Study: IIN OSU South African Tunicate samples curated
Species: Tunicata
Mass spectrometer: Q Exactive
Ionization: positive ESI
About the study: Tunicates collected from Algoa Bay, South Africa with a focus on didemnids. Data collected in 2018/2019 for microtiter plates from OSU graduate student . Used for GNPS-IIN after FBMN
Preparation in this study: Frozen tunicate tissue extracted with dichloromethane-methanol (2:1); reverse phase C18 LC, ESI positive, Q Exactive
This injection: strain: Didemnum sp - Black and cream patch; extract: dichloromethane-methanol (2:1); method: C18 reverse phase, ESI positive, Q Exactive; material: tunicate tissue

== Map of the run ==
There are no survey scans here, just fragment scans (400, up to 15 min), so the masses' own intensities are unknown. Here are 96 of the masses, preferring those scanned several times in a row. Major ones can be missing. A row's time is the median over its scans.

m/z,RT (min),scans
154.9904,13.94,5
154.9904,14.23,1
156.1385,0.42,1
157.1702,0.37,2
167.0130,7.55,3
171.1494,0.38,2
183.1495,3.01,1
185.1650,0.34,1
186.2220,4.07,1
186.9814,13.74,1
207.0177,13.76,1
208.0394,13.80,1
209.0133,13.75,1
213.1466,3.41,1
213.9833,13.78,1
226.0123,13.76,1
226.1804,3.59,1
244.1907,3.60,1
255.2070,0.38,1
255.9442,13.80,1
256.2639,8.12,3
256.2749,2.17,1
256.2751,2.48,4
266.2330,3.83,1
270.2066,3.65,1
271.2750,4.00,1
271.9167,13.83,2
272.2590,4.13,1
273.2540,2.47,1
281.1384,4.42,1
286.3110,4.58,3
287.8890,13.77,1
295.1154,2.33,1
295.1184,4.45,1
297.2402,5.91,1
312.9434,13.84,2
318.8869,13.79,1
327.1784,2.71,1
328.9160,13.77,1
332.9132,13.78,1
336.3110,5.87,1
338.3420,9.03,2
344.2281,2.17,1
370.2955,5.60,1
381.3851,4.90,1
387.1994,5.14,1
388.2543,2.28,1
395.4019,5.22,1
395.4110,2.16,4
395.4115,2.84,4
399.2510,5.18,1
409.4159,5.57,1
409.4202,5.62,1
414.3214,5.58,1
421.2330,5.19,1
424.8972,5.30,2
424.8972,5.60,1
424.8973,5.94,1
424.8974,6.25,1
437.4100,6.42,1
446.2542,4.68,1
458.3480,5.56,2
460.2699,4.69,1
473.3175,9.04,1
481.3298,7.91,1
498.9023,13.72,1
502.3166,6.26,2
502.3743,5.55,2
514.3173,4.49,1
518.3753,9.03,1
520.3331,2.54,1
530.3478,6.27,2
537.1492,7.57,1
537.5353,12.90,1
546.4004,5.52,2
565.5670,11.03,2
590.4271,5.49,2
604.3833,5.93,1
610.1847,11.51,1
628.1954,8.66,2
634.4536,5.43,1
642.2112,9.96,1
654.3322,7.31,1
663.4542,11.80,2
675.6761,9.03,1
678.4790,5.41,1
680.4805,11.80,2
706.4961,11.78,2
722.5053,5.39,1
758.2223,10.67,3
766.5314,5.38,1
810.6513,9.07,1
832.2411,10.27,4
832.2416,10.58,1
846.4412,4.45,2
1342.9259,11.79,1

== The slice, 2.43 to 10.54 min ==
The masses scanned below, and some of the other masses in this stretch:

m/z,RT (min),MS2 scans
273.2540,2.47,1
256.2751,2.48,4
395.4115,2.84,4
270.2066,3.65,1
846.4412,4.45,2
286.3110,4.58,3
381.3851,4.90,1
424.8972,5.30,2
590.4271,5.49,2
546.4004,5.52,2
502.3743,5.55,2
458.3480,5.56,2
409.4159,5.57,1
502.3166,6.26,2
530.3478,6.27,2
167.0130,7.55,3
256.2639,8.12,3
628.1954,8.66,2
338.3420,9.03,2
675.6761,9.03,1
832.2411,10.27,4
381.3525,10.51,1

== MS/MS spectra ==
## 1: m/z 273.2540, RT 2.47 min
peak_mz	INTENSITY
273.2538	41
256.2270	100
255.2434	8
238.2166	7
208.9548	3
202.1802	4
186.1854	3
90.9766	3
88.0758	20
The ion is C15H33N2O2+.
Annotated peaks: 88.0758 = C4H10NO+; 202.1802 = C11H24NO2+ loss of C4H9N; 238.2166 = C15H28NO+ loss of H2O + NH3; 255.2434 = C15H31N2O+ loss of H2O; 256.2270 = C15H30NO2+ loss of NH3; 273.2538 = precursor

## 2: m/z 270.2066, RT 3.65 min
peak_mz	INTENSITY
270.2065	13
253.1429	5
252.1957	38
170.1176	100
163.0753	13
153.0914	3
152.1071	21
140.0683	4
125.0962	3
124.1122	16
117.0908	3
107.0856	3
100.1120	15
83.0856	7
Ion C15H28NO3+, likely [M+H]+ of C15H27NO3; structure open.
Annotated peaks: 83.0856 = C6H11+; 100.1120 = C6H14N+; 124.1122 = C8H14N+; 152.1071 = C9H14NO+; 170.1176 = C9H16NO2+; 252.1957 = C15H26NO2+ loss of H2O; 270.2065 = precursor

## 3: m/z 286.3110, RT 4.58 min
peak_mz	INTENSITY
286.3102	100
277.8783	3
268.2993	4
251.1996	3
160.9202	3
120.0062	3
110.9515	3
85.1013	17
The ion is C18H40NO+.
Annotated peaks: 85.1013 = C6H13+; 268.2993 = C18H38N+ loss of H2O; 286.3102 = precursor

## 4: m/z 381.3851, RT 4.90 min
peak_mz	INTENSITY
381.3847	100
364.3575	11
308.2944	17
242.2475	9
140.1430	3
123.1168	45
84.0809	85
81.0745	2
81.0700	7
Ion formula probably C24H49N2O+.
Annotated peaks: 81.0700 = C6H9+; 84.0809 = C5H10N+; 123.1168 = C9H15+; 242.2475 = C15H32NO+; 308.2944 = C20H38NO+ loss of C4H11N; 364.3575 = C24H46NO+ loss of NH3; 381.3847 = precursor

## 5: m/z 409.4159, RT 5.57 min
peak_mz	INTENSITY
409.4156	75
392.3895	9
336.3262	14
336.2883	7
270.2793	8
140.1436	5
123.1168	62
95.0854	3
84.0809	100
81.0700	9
Level 4: C26H52N2O | [M+H]+.
Annotated peaks: 81.0700 = C6H9+; 84.0809 = C5H10N+; 123.1168 = C9H15+; 140.1436 = C9H18N+; 270.2793 = C17H36NO+; 336.3262 = C22H42NO+ loss of C4H11N; 392.3895 = C26H50NO+ loss of NH3; 409.4156 = precursor

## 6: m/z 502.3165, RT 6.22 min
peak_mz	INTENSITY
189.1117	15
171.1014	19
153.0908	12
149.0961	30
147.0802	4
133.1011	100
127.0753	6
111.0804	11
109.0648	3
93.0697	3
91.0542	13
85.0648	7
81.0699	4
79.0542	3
Level 3: C29H40O6 | [M+NH4]+ | CCCc1ccc(C2OC(C(O)CO)C3OC(c4ccc(CCC)cc4)OC(CCC)C3O2)cc1 or isomer. Class: Benzenoids / Benzene and substituted derivatives.
Annotated peaks: 79.0542 = C6H7+; 85.0648 = C5H9O+; 91.0542 = C7H7+; 109.0648 = C7H9O+; 133.1011 = C10H13+; 147.0802 = C10H11O+; 149.0961 = C10H13O+; 153.0908 = C9H13O2+; 171.1014 = C9H15O3+; 189.1117 = C9H17O4+

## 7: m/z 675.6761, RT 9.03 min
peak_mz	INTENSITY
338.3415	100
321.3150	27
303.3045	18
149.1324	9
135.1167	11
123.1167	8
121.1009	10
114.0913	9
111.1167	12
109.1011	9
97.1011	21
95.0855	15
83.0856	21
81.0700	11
The ion is C44H87N2O2+. Class: Fatty Acyls.
Annotated peaks: 81.0700 = C6H9+; 83.0856 = C6H11+; 95.0855 = C7H11+; 97.1011 = C7H13+; 109.1011 = C8H13+; 111.1167 = C8H15+; 114.0913 = C6H12NO+; 121.1009 = C9H13+; 123.1167 = C9H15+; 135.1167 = C10H15+; 149.1324 = C11H17+; 303.3045 = C22H39+; 321.3150 = C22H41O+; 338.3415 = C22H44NO+

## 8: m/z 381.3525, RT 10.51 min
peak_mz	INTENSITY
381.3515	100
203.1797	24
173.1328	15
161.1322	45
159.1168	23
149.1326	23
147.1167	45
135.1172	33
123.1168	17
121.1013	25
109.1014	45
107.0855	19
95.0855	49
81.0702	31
The ion is C28H45+. Class: Steroids and steroid derivatives.
Annotated peaks: 81.0702 = C6H9+; 95.0855 = C7H11+; 107.0855 = C8H11+; 109.1014 = C8H13+; 121.1013 = C9H13+; 123.1168 = C9H15+; 135.1172 = C10H15+; 147.1167 = C11H15+; 149.1326 = C11H17+; 159.1168 = C12H15+; 161.1322 = C12H17+; 173.1328 = C13H17+; 203.1797 = C15H23+; 381.3515 = precursor

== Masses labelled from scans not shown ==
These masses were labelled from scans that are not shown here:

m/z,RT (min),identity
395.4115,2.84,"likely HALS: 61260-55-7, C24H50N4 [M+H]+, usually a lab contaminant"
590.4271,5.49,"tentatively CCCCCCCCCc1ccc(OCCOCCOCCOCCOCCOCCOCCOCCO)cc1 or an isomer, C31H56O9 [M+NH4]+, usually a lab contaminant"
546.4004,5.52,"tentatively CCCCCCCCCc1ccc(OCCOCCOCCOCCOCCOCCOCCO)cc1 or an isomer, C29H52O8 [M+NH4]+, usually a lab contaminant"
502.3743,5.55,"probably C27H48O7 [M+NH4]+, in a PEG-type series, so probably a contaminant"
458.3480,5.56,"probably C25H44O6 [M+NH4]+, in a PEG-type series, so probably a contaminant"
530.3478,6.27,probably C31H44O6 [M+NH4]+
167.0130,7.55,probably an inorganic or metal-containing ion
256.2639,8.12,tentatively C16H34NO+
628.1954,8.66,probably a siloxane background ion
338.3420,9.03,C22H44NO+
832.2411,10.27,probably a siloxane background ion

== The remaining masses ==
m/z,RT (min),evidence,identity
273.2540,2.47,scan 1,C15H33N2O2+
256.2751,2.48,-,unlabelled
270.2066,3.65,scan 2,probably C15H27NO3 [M+H]+
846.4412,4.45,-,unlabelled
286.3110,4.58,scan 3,C18H40NO+
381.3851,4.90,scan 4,tentatively C24H49N2O+
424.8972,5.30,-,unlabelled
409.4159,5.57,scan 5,probably C26H52N2O [M+H]+
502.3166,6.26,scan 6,"tentatively CCCc1ccc(C2OC(C(O)CO)C3OC(c4ccc(CCC)cc4)OC(CCC)C3O2)cc1 or an isomer, C29H40O6 [M+NH4]+"
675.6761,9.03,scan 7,C44H87N2O2+
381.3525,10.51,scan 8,C28H45+